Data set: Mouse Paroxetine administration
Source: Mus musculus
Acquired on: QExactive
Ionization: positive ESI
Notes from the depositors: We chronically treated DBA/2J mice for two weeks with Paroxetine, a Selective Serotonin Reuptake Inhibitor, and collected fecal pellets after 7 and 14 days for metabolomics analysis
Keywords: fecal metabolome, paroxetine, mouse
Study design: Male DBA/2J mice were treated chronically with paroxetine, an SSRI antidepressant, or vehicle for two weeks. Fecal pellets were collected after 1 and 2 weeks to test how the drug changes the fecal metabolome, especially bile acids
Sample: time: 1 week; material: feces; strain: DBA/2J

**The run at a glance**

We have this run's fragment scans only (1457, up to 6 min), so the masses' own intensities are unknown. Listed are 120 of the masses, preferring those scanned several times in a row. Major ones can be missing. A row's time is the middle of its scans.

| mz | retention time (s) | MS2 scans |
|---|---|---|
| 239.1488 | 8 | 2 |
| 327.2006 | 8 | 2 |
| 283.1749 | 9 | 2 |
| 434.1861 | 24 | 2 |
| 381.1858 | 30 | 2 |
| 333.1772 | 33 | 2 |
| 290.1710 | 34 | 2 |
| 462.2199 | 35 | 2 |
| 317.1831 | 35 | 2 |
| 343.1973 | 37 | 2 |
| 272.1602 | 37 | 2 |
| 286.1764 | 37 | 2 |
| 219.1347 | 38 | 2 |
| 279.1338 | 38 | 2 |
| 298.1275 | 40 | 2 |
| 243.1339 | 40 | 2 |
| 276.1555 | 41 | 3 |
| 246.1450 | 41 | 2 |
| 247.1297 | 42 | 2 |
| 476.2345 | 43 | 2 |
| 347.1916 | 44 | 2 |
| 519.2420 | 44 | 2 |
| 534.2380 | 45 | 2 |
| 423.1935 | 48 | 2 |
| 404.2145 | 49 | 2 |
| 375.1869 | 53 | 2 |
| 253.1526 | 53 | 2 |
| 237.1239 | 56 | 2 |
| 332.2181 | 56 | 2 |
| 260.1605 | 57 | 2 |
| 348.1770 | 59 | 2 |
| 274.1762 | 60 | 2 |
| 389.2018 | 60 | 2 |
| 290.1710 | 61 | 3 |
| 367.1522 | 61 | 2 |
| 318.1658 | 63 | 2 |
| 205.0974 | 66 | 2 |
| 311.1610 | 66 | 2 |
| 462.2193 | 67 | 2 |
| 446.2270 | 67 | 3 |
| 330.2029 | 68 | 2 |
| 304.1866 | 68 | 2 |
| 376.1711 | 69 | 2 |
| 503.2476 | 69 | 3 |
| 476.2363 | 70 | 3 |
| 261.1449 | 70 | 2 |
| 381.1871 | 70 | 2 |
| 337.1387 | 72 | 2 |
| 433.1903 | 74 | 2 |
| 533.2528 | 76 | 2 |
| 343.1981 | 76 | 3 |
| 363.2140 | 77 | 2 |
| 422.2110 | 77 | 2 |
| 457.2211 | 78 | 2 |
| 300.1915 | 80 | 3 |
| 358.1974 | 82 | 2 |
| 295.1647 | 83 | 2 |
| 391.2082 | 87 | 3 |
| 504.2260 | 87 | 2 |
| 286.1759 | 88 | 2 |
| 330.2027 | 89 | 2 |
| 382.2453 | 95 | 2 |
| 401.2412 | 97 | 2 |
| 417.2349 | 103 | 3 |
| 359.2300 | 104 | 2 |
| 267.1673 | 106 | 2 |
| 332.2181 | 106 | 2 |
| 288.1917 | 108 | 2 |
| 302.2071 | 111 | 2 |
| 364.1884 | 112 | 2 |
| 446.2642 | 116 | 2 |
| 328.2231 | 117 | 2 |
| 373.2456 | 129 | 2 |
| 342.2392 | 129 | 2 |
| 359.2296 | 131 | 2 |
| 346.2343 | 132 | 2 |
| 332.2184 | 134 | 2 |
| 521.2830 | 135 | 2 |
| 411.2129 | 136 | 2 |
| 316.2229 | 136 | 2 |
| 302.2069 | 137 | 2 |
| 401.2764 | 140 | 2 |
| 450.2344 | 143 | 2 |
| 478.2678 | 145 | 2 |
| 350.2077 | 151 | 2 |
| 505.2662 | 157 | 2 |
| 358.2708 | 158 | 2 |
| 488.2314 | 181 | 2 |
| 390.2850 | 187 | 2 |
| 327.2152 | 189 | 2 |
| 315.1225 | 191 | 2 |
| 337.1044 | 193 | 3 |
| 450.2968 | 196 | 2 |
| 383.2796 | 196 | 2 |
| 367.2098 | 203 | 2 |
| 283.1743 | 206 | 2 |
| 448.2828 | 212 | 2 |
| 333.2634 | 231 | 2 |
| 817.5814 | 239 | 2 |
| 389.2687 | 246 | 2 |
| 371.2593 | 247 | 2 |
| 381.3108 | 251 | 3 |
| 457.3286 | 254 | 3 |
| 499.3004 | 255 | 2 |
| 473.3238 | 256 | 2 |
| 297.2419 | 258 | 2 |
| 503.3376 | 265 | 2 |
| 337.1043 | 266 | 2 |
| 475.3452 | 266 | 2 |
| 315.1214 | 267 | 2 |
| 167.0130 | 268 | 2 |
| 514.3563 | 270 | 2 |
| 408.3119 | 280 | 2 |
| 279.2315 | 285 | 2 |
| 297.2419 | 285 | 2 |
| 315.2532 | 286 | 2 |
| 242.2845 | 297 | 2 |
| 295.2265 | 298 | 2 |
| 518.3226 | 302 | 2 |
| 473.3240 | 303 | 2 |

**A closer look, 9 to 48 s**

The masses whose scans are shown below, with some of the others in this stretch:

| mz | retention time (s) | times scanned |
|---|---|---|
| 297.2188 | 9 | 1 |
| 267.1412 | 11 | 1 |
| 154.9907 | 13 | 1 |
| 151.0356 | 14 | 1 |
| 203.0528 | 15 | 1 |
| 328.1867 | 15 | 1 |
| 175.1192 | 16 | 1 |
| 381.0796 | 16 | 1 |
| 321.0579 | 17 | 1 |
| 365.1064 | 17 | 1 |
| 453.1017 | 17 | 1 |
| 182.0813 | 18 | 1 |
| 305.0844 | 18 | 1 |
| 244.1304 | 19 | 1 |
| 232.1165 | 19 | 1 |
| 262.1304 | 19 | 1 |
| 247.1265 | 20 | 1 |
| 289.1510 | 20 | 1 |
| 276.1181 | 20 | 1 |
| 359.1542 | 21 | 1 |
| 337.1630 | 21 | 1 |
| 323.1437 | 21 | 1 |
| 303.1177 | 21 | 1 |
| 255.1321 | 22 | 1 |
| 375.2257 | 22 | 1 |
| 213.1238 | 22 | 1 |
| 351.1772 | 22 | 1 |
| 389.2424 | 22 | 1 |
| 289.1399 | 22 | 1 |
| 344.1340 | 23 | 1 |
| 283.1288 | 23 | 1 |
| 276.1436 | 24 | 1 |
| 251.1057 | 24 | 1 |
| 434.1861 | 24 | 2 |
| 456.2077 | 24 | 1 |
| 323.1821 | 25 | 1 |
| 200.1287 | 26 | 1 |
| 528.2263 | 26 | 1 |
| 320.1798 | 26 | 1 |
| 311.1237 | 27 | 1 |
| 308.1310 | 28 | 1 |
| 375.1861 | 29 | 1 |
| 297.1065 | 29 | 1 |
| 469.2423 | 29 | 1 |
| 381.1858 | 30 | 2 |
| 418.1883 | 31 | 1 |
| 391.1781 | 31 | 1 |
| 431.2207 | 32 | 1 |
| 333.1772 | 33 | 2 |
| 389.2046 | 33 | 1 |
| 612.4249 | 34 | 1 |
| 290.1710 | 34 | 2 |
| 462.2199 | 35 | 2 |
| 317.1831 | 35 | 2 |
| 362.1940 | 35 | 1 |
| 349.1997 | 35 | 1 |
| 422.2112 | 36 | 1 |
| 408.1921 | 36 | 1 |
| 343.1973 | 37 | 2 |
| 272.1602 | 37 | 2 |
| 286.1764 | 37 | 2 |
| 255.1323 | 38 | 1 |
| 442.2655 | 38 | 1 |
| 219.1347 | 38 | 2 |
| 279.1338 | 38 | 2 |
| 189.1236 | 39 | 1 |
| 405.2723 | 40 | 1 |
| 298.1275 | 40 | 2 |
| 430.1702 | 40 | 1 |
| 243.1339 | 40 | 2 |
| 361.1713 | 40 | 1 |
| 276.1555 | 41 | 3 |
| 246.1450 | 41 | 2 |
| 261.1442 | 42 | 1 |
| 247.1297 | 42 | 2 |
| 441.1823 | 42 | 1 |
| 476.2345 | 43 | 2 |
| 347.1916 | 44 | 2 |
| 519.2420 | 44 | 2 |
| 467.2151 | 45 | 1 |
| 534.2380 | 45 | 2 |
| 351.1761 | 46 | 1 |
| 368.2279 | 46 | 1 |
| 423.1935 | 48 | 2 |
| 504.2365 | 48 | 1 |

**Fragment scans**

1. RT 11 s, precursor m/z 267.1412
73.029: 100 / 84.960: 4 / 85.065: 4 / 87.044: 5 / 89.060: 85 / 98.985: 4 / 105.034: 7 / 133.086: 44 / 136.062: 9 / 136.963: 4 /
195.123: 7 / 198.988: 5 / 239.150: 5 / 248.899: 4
By mass alone: 89.060 C4H9O2+, 73.029 C3H5O2+. Often a marker: 89.060 (polyethylene glycol unit); isomers are possible. Formula: undetermined. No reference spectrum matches.

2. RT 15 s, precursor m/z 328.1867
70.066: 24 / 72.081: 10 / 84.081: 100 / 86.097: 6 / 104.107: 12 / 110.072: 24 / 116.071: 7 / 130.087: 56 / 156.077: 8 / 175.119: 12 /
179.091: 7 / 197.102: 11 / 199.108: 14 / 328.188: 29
Best ion formula, uncertain: C15H26N3O5+. Another ion of the same compound would help confirm this.
Annotated peaks:
- 70.066 C4H8N+
- 72.081 C4H10N+
- 84.081 C5H10N+
- 86.097 C5H12N+
- 104.107 C5H14NO+
- 110.072 C5H8N3+
- 116.071 C5H10NO2+
- 130.087 C6H12NO2+
- 156.077 C6H10N3O2+
- 179.091 C7H15O5+
- 199.108 C9H15N2O3+
- 328.188 C15H26N3O5+ (precursor)

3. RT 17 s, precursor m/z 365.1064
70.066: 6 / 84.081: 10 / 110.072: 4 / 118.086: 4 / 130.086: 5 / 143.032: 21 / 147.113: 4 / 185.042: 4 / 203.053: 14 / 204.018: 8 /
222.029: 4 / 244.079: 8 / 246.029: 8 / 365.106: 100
Mass differences fit C6H10O5 to 203.053, C6H12O6 to 185.042. By mass alone: 147.113 C6H15N2O2+, 118.086 C5H12NO2+, 84.081 C5H10N+, 70.066 C4H8N+. Often a marker: 84.081 (lysine or pipecolate immonium), 70.066 (proline immonium); isomers are possible. Formula: undetermined. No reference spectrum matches.

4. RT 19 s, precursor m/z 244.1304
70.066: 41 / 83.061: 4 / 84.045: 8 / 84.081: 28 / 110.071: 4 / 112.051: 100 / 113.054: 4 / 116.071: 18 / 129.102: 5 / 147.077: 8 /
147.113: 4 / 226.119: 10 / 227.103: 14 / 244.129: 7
Likely Pro-Gln, NC(=O)CCC(NC(=O)C1CCCN1)C(=O)O or a close isomer (C10H17N3O4, [M+H]+).
Annotated peaks:
- 70.066 C4H8N+
- 84.045 C4H6NO+
- 84.081 C5H10N+
- 110.071 C5H8N3+
- 112.051 C4H6N3O+
- 116.071 C5H10NO2+
- 129.102 C6H13N2O+
- 147.077 C5H11N2O3+
- 226.119 C10H16N3O3+
- 227.103 C10H15N2O4+
- 244.129 C10H18N3O4+ (precursor)

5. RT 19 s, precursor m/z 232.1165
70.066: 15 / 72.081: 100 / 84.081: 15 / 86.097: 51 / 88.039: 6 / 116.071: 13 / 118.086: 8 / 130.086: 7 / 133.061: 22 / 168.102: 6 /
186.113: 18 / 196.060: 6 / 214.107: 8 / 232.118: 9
Ion C10H18NO5+, likely [M+H]+ of C10H17NO5; structure open.
Annotated peaks:
- 70.066 C4H8N+
- 72.081 C4H10N+
- 84.081 C5H10N+
- 86.097 C5H12N+
- 88.039 C3H6NO2+
- 116.071 C5H10NO2+
- 118.086 C5H12NO2+
- 130.086 C6H12NO2+
- 168.102 C9H14NO2+
- 186.113 C9H16NO3+
- 214.107 C10H16NO4+
- 232.118 C10H18NO5+ (precursor)

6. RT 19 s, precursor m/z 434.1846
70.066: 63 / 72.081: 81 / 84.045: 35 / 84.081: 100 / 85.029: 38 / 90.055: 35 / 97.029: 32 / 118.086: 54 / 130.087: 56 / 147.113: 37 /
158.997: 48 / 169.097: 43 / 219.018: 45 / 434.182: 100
By mass alone: 147.113 C6H15N2O2+, 118.086 C5H12NO2+, 90.055 C3H8NO2+, 85.029 C4H5O2+, 84.081 C5H10N+, 84.045 C4H6NO+, 72.081 C4H10N+, 70.066 C4H8N+. Often a marker: 84.081 (lysine or pipecolate immonium), 84.045 (glutamate or glutamine fragment), 70.066 (proline immonium); isomers are possible. Formula: undetermined. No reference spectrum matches.

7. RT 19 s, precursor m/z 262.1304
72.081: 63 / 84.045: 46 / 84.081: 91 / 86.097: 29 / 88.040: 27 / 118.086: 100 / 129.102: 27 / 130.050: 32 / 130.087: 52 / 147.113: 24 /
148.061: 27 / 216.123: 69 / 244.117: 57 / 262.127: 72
Best ion formula, uncertain: C11H20NO6+. A better scan would help confirm this.
Annotated peaks:
- 72.081 C4H10N+
- 84.045 C4H6NO+
- 84.081 C5H10N+
- 86.097 C5H12N+
- 88.040 C3H6NO2+
- 118.086 C5H12NO2+
- 130.050 C5H8NO3+
- 130.087 C6H12NO2+
- 148.061 C5H10NO4+
- 216.123 C10H18NO4+
- 262.127 C11H20NO6+ (precursor)
Chance of each structure for C11H21NO7 [M+H-H2O]+:
- CC(C)C(NCC(=O)C(O)C(O)C(O)CO)C(=O)O (0.05)
- Fructosyl valine, CC(C)C(NC1(CO)OC(CO)C(O)C1O)C(=O)O (0.04)
- N-(1-Deoxy-1-fructosyl)valine, CC(C)C(NCC1(O)OC(CO)C(O)C1O)C(=O)O (0.04)
- none of these (0.87)

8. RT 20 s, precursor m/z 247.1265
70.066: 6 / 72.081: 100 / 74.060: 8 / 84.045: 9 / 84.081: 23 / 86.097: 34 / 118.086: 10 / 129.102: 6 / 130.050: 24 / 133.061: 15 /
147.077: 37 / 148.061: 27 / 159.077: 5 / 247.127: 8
By mass alone: 118.086 C5H12NO2+, 86.097 C5H12N+, 84.081 C5H10N+, 74.060 C3H8NO+, 72.081 C4H10N+, 70.066 C4H8N+. Often a marker: 86.097 (leucine or isoleucine immonium), 84.081 (lysine or pipecolate immonium); isomers are possible. Formula: undetermined. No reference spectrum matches.

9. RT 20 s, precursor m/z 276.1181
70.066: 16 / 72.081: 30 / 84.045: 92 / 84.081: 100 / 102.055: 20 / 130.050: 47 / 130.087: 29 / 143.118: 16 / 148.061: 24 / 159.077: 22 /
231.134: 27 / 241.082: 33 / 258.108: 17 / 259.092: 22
Ion C10H18N3O6+, likely [M+H]+ of C10H17N3O6; structure open.
Annotated peaks:
- 70.066 C4H8N+
- 72.081 C4H10N+
- 84.045 C4H6NO+
- 84.081 C5H10N+
- 102.055 C4H8NO2+
- 130.050 C5H8NO3+
- 130.087 C6H12NO2+
- 143.118 C7H15N2O+
- 148.061 C5H10NO4+
- 159.077 C6H11N2O3+
- 241.082 C10H13N2O5+
- 258.108 C10H16N3O5+
- 259.092 C10H15N2O6+
Chance of each structure for C10H17N3O6 [M+H]+:
- Gln-Glu, NC(=O)CCC(N)C(=O)NC(CCC(=O)O)C(=O)O (0.10)
- none of these (0.90)

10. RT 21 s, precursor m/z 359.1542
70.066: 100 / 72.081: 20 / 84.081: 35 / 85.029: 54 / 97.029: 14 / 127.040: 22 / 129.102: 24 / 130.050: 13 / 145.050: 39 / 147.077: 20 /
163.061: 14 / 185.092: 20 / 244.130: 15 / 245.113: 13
Best ion formula, uncertain: C12H24N4NaO7+. Another ion of the same compound would help confirm this.
Annotated peaks:
- 70.066 C4H8N+
- 72.081 C4H10N+
- 84.081 C5H10N+
- 85.029 C4H5O2+
- 97.029 C5H5O2+
- 127.040 C6H7O3+
- 129.102 C6H13N2O+
- 130.050 C5H8NO3+
- 145.050 C6H9O4+
- 147.077 C5H11N2O3+
- 163.061 C6H11O5+
- 185.092 C8H13N2O3+
- 244.130 C10H18N3O4+
- 245.113 C10H17N2O5+

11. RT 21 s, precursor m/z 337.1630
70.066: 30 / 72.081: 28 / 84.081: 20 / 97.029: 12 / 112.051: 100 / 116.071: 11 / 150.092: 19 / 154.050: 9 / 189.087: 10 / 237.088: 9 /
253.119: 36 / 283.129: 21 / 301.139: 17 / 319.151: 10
By mass alone: 116.071 C5H10NO2+, 84.081 C5H10N+, 72.081 C4H10N+, 70.066 C4H8N+. Often a marker: 84.081 (lysine or pipecolate immonium), 70.066 (proline immonium); isomers are possible. Formula: undetermined. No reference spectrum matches.

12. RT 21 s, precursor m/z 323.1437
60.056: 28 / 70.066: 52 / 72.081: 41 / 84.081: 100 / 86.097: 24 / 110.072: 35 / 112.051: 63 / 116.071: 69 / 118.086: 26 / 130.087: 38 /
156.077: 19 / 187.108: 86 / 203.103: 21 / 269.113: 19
Mass differences fit 3 H2O to 269.113. By mass alone: 118.086 C5H12NO2+, 116.071 C5H10NO2+, 86.097 C5H12N+, 84.081 C5H10N+, 72.081 C4H10N+, 70.066 C4H8N+. Often a marker: 86.097 (leucine or isoleucine immonium), 84.081 (lysine or pipecolate immonium), 70.066 (proline immonium); isomers are possible. Formula: undetermined. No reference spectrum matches.

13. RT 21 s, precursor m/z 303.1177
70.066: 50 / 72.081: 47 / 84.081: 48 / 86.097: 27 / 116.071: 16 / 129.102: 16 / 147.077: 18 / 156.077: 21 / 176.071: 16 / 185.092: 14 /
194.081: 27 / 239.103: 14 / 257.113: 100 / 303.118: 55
Ion C12H19N2O7+, likely [M+H]+ of C12H18N2O7; structure open. Likely class: Carboxylic acids and derivatives.
Annotated peaks:
- 70.066 C4H8N+
- 72.081 C4H10N+
- 84.081 C5H10N+
- 86.097 C5H12N+
- 116.071 C5H10NO2+
- 129.102 C6H13N2O+
- 147.077 C5H11N2O3+
- 176.071 C10H10NO2+
- 185.092 C8H13N2O3+
- 194.081 C10H12NO3+
- 239.103 C11H15N2O4+
- 257.113 C11H17N2O5+
- 303.118 C12H19N2O7+ (precursor)

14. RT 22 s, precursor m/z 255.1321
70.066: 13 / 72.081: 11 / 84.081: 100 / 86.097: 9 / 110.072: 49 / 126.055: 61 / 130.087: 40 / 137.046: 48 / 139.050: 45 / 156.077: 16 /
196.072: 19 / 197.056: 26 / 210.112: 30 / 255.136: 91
By mass alone: 86.097 C5H12N+, 84.081 C5H10N+, 72.081 C4H10N+, 70.066 C4H8N+. Often a marker: 84.081 (lysine or pipecolate immonium); isomers are possible. Formula: undetermined. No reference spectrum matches.

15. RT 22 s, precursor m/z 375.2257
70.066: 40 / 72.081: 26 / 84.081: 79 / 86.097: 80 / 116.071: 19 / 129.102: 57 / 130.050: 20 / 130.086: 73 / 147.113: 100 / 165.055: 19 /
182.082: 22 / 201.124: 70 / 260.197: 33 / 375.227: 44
Ion C16H31N4O6+, likely [M+H]+ of C16H30N4O6; structure open.
Annotated peaks:
- 70.066 C4H8N+
- 72.081 C4H10N+
- 84.081 C5H10N+
- 86.097 C5H12N+
- 116.071 C5H10NO2+
- 129.102 C6H13N2O+
- 130.050 C5H8NO3+
- 130.086 C6H12NO2+
- 147.113 C6H15N2O2+
- 165.055 C9H9O3+
- 182.082 C9H12NO3+
- 201.124 C9H17N2O3+
- 260.197 C12H26N3O3+
- 375.227 C16H31N4O6+ (precursor)
Chance of each structure for C16H30N4O6 [M+H]+:
- aspartylleucyllysine, CC(C)CC(NC(=O)C(N)CC(=O)O)C(=O)NC(CCCCN)C(=O)O (0.27)
- aspartylisoleucyllysine, CCC(C)C(NC(=O)C(N)CC(=O)O)C(=O)NC(CCCCN)C(=O)O (0.06)
- leucylaspartyllysine, CC(C)CC(N)C(=O)NC(CC(=O)O)C(=O)NC(CCCCN)C(=O)O (0.04)
- none of these (0.63)

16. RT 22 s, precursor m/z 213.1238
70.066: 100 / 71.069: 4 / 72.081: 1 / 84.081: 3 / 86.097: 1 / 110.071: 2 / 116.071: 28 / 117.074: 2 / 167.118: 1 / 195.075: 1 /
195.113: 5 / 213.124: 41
Likely Pro-Pro, O=C(O)C1CCCN1C(=O)C1CCCN1 or a close isomer (C10H16N2O3, [M+H]+). Likely class: Carboxylic acids and derivatives.
Annotated peaks:
- 70.066 C4H8N+
- 116.071 C5H10NO2+
- 195.113 C10H15N2O2+
- 213.124 C10H17N2O3+ (precursor)

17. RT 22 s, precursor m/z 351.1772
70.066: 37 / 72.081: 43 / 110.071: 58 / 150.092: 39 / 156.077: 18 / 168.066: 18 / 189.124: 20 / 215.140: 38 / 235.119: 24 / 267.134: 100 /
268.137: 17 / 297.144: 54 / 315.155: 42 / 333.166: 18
Ion C14H27N2O8+, likely [M+H]+ of C14H26N2O8; structure open.
Annotated peaks:
- 70.066 C4H8N+
- 72.081 C4H10N+
- 150.092 C9H12NO+
- 168.066 C8H10NO3+
- 189.124 C8H17N2O3+
- 215.140 C10H19N2O3+
- 235.119 C10H19O6+
- 267.134 C13H19N2O4+
- 297.144 C14H21N2O5+
- 315.155 C14H23N2O6+
- 333.166 C14H25N2O7+

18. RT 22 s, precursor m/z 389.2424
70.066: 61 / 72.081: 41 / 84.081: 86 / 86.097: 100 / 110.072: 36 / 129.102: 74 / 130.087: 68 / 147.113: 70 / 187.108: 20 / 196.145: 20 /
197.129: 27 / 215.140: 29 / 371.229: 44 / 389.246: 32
By mass alone: 147.113 C6H15N2O2+, 86.097 C5H12N+, 84.081 C5H10N+, 72.081 C4H10N+, 70.066 C4H8N+. Often a marker: 86.097 (leucine or isoleucine immonium), 84.081 (lysine or pipecolate immonium), 70.066 (proline immonium); isomers are possible. Tentative formulas, best first: C22H33N2O4+, score 0.46. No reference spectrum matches.

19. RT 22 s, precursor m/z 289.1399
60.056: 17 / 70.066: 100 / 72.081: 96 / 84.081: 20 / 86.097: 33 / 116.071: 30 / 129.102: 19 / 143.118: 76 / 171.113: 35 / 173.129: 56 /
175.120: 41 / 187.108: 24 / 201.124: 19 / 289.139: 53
Best ion formula, uncertain: C12H21N2O6+. Another ion of the same compound would help confirm this.
Annotated peaks:
- 70.066 C4H8N+
- 72.081 C4H10N+
- 84.081 C5H10N+
- 86.097 C5H12N+
- 116.071 C5H10NO2+
- 129.102 C6H13N2O+
- 143.118 C7H15N2O+
- 171.113 C8H15N2O2+
- 173.129 C8H17N2O2+
- 187.108 C8H15N2O3+
- 201.124 C9H17N2O3+
- 289.139 C12H21N2O6+ (precursor)

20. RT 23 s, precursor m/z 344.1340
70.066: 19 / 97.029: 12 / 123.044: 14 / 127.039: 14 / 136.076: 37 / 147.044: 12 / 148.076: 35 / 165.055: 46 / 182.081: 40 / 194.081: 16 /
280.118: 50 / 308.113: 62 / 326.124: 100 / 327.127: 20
Ion C15H22NO8+, likely [M+H]+ of C15H21NO8; structure open.
Annotated peaks:
- 70.066 C4H8N+
- 97.029 C5H5O2+
- 123.044 C7H7O2+
- 127.039 C6H7O3+
- 136.076 C8H10NO+
- 147.044 C9H7O2+
- 148.076 C9H10NO+
- 165.055 C9H9O3+
- 182.081 C9H12NO3+
- 194.081 C10H12NO3+
- 280.118 C14H18NO5+
- 308.113 C15H18NO6+
- 326.124 C15H20NO7+
Chance of each structure for C15H21NO8 [M+H]+:
- N-(1-deoxy-fructopyranos-1-yl)-tyrosine betaine, O=C(O)C(Cc1ccc(O)cc1)NCC1(O)OCC(O)C(O)C1O (0.18)
- N-Fructosyl tyrosine, O=C(O)C(Cc1ccc(O)cc1)NCC1(O)OC(CO)C(O)C1O (0.17)
- O=C(O)C(Cc1ccc(O)cc1)NCC(=O)C(O)C(O)C(O)CO (0.03)
- none of these (0.62)

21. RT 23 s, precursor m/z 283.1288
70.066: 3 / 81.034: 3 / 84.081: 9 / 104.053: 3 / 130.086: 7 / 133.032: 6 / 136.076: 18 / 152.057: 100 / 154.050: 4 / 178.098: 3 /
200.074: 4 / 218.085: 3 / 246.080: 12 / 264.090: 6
Best ion formula, uncertain: C13H19N2O5+. A better scan would help confirm this.

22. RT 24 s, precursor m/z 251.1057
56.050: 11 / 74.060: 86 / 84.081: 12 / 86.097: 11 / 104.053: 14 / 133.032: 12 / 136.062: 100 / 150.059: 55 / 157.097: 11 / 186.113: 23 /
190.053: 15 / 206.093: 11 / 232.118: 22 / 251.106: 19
Likely Thr-Met, CSCCC(NC(=O)C(N)C(C)O)C(=O)O or a close isomer (C9H18N2O4S, [M+H]+).
Annotated peaks:
- 56.050 C3H6N+
- 74.060 C3H8NO+
- 84.081 C5H10N+
- 86.097 C5H12N+
- 104.053 C4H10NS+
- 133.032 C5H9O2S+
- 150.059 C5H12NO2S+
- 157.097 C7H13N2O2+
- 186.113 C9H16NO3+
- 190.053 C7H12NO3S+
- 251.106 C9H19N2O4S+ (precursor)

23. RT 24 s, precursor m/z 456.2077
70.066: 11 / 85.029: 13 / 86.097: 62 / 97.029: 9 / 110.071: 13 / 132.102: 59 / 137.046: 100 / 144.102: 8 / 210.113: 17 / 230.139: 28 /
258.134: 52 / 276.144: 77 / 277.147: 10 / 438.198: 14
Ion C18H34NO12+, likely [M+H]+ of C18H33NO12; structure open.
Annotated peaks:
- 70.066 C4H8N+
- 85.029 C4H5O2+
- 86.097 C5H12N+
- 97.029 C5H5O2+
- 132.102 C6H14NO2+
- 144.102 C7H14NO2+
- 210.113 C11H16NO3+
- 230.139 C11H20NO4+
- 258.134 C12H20NO5+
- 276.144 C12H22NO6+
- 438.198 C18H32NO11+
Chance of each structure for C18H33NO12 [M+H]+:
- CC(C)CC(NCC1(O)OC(CO)C(OC2OC(CO)C(O)C(O)C2O)C1O)C(=O)O (0.10)
- CC(C)CC(NCC1(O)OCC(O)C(OC2OC(CO)C(O)C(O)C2O)C1O)C(=O)O (0.08)
- none of these (0.82)

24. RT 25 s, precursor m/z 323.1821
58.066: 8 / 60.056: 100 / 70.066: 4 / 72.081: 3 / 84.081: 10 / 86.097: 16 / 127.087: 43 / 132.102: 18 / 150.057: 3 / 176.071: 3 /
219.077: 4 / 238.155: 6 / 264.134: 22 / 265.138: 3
Best ion formula, uncertain: C14H23N6O3+.
Annotated peaks:
- 58.066 C3H8N+
- 84.081 C5H10N+
- 86.097 C5H12N+
- 127.087 C6H11N2O+
- 132.102 C6H14NO2+
- 238.155 C12H20N3O2+
- 264.134 C13H18N3O3+

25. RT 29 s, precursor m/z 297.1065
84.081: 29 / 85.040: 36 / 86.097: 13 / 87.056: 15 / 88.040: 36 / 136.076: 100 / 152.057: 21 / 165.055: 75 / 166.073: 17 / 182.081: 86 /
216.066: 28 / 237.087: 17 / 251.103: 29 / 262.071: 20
Likely Aspartyltyrosine, NC(CC(=O)O)C(=O)NC(Cc1ccc(O)cc1)C(=O)O or a close isomer (C13H16N2O6, [M+H]+). Likely class: Carboxylic acids and derivatives.
Annotated peaks:
- 84.081 C5H10N+
- 85.040 C3H5N2O+
- 86.097 C5H12N+
- 87.056 C3H7N2O+
- 88.040 C3H6NO2+
- 136.076 C8H10NO+
- 165.055 C9H9O3+
- 182.081 C9H12NO3+
- 216.066 C12H10NO3+
- 237.087 C11H13N2O4+
- 251.103 C12H15N2O4+
- 262.071 C13H12NO5+

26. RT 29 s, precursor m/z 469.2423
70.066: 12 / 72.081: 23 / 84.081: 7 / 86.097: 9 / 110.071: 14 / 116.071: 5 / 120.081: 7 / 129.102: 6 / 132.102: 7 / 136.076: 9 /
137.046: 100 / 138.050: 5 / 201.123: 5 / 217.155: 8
By mass alone: 116.071 C5H10NO2+, 86.097 C5H12N+, 84.081 C5H10N+, 72.081 C4H10N+, 70.066 C4H8N+. Formula: undetermined. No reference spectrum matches.

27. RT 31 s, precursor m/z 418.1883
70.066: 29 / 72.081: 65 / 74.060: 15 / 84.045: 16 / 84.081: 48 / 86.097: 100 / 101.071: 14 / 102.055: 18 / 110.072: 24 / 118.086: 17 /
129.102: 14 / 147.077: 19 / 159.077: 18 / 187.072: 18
By mass alone: 159.077 C6H11N2O3+, 147.077 C5H11N2O3+, 118.086 C5H12NO2+, 102.055 C4H8NO2+, 101.071 C4H9N2O+, 86.097 C5H12N+, 84.081 C5H10N+, 84.045 C4H6NO+, 74.060 C3H8NO+, 72.081 C4H10N+, 70.066 C4H8N+. Often a marker: 86.097 (leucine or isoleucine immonium), 84.081 (lysine or pipecolate immonium), 84.045 (glutamate or glutamine fragment); isomers are possible. Tentative formulas, best first: C23H24N5O3+, score 0.27. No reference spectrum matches.

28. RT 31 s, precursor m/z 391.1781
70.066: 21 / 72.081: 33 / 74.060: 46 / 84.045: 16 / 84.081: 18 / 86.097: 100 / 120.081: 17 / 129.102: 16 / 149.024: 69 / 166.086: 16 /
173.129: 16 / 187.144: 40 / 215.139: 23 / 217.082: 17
By mass alone: 86.097 C5H12N+, 84.081 C5H10N+, 84.045 C4H6NO+, 74.060 C3H8NO+, 72.081 C4H10N+, 70.066 C4H8N+. Often a marker: 86.097 (leucine or isoleucine immonium), 84.081 (lysine or pipecolate immonium), 84.045 (glutamate or glutamine fragment); isomers are possible. Formula: undetermined. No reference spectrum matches.

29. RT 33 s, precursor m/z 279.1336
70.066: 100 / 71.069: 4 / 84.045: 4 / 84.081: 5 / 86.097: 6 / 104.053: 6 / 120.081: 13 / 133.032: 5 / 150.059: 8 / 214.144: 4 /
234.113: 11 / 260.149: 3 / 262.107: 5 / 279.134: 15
[M+H]+ of C14H18N2O4; a weak lead is prolyltyrosine, O=C(O)C(Cc1ccc(O)cc1)NC(=O)C1CCCN1 or something close to it.
Annotated peaks:
- 70.066 C4H8N+
- 84.045 C4H6NO+
- 84.081 C5H10N+
- 86.097 C5H12N+
- 234.113 C13H16NO3+
- 262.107 C14H16NO4+
- 279.134 C14H19N2O4+ (precursor)

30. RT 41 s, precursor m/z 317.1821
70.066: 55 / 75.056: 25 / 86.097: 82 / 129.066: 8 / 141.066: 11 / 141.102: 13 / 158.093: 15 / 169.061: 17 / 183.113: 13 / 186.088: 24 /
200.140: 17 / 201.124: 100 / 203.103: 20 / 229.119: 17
Ion C13H25N4O5+, likely [M+H]+ of C13H24N4O5; structure open.
Annotated peaks:
- 70.066 C4H8N+
- 75.056 C2H7N2O+
- 86.097 C5H12N+
- 129.066 C5H9N2O2+
- 141.066 C6H9N2O2+
- 141.102 C7H13N2O+
- 158.093 C6H12N3O2+
- 169.061 C7H9N2O3+
- 183.113 C9H15N2O2+
- 186.088 C7H12N3O3+
- 200.140 C9H18N3O2+
- 201.124 C9H17N2O3+
- 203.103 C8H15N2O4+
- 229.119 C10H17N2O4+

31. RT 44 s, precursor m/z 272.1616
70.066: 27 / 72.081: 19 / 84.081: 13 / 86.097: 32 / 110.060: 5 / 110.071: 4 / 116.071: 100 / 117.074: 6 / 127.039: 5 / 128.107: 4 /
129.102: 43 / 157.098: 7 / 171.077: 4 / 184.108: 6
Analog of Valylproline (CC(C)C(N)C(=O)N1CCCC1C(=O)O); mass difference +57.0215, +C2H3NO. Formula C12H21N3O4, [M+H]+. Treat the relationship as a lead only.
Annotated peaks:
- 70.066 C4H8N+
- 72.081 C4H10N+
- 84.081 C5H10N+
- 86.097 C5H12N+
- 116.071 C5H10NO2+
- 129.102 C6H13N2O+
- 184.108 C8H14N3O2+

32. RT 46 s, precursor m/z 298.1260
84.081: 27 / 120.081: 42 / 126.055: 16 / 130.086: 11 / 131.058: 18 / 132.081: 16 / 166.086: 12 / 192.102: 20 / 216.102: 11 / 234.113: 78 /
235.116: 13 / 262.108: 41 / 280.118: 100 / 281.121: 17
By mass alone: 132.081 C9H10N+, 84.081 C5H10N+. Often a marker: 84.081 (lysine or pipecolate immonium); isomers are possible. Formula: undetermined. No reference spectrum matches.

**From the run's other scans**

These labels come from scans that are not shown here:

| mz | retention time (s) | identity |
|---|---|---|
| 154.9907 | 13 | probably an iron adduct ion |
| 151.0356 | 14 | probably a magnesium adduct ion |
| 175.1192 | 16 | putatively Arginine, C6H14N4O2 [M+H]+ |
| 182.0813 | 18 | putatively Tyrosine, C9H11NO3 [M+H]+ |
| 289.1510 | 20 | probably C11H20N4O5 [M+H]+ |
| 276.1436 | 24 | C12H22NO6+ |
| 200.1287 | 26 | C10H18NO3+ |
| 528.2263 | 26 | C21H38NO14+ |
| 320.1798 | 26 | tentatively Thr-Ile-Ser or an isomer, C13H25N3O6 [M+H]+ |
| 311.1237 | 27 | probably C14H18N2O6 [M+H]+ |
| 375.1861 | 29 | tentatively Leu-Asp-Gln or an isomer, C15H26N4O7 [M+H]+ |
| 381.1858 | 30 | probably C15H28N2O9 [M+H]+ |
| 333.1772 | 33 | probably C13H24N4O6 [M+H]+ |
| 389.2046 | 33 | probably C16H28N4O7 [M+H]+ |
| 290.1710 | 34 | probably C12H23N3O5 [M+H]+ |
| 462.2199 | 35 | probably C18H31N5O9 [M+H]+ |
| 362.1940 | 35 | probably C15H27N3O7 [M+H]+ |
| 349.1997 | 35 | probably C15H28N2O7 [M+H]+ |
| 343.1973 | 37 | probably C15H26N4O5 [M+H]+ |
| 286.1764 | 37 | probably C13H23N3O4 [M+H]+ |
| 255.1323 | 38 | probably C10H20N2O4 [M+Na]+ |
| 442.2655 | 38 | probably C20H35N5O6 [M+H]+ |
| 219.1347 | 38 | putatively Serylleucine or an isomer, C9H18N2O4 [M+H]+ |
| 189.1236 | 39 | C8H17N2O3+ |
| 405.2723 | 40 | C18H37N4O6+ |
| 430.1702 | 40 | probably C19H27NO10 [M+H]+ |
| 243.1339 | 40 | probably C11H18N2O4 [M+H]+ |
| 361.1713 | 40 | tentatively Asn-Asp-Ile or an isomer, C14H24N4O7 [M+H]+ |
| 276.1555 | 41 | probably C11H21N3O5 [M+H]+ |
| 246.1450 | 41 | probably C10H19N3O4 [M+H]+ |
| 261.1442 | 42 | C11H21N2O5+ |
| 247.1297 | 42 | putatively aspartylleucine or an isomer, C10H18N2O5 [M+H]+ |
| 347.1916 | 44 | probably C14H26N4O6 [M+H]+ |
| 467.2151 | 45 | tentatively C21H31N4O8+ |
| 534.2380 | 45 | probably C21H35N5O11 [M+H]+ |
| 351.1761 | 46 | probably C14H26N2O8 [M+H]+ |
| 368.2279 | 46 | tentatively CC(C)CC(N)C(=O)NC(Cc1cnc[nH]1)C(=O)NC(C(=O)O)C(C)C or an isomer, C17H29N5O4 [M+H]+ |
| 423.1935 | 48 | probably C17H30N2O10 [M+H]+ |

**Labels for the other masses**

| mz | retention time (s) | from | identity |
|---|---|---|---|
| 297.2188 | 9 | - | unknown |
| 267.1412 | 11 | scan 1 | unknown |
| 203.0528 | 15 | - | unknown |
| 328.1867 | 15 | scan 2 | tentatively C15H26N3O5+ |
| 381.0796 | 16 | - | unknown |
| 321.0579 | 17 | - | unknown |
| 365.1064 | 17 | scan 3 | unknown |
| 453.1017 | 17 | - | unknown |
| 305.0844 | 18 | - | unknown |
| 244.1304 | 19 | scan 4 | likely Pro-Gln or an isomer, C10H17N3O4 [M+H]+ |
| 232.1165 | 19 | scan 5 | probably C10H17NO5 [M+H]+ |
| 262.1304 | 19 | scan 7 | tentatively C11H20NO6+ |
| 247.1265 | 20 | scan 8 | unknown |
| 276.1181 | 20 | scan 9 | probably C10H17N3O6 [M+H]+ |
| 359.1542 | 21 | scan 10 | tentatively C12H24N4NaO7+ |
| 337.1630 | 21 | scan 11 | unknown |
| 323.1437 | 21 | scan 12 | unknown |
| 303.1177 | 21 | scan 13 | probably C12H18N2O7 [M+H]+ |
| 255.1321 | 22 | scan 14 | unknown |
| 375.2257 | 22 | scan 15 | probably C16H30N4O6 [M+H]+ |
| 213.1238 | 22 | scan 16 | likely Pro-Pro or an isomer, C10H16N2O3 [M+H]+ |
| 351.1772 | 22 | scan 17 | probably C14H26N2O8 [M+H]+ |
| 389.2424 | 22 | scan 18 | unknown |
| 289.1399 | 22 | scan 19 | tentatively C12H21N2O6+ |
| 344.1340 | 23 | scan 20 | probably C15H21NO8 [M+H]+ |
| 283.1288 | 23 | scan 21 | tentatively C13H19N2O5+ |
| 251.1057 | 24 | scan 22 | likely Thr-Met or an isomer, C9H18N2O4S [M+H]+ |
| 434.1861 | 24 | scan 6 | unknown |
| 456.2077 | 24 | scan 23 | probably C18H33NO12 [M+H]+ |
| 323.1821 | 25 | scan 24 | tentatively C14H23N6O3+ |
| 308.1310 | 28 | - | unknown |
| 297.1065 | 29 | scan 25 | likely Aspartyltyrosine or an isomer, C13H16N2O6 [M+H]+ |
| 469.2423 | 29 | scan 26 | unknown |
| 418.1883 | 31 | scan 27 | unknown |
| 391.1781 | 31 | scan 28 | unknown |
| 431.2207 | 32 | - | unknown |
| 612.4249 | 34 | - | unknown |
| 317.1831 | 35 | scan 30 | probably C13H24N4O5 [M+H]+ |
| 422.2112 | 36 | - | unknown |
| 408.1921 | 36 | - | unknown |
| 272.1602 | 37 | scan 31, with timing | probably [M+H-H2O]+ of the molecule that gives 290.1710 (C12H23N3O5) |
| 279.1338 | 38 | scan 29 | tentatively prolyltyrosine or an isomer, C14H18N2O4 [M+H]+ |
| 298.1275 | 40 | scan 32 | unknown |
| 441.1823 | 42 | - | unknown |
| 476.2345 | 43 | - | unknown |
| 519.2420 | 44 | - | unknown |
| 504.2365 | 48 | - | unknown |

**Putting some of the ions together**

- At 34 s, 2 masses probably come from one molecule, C12H23N3O5: 290.1710 [M+H]+ and 272.1602 [M+H-H2O]+.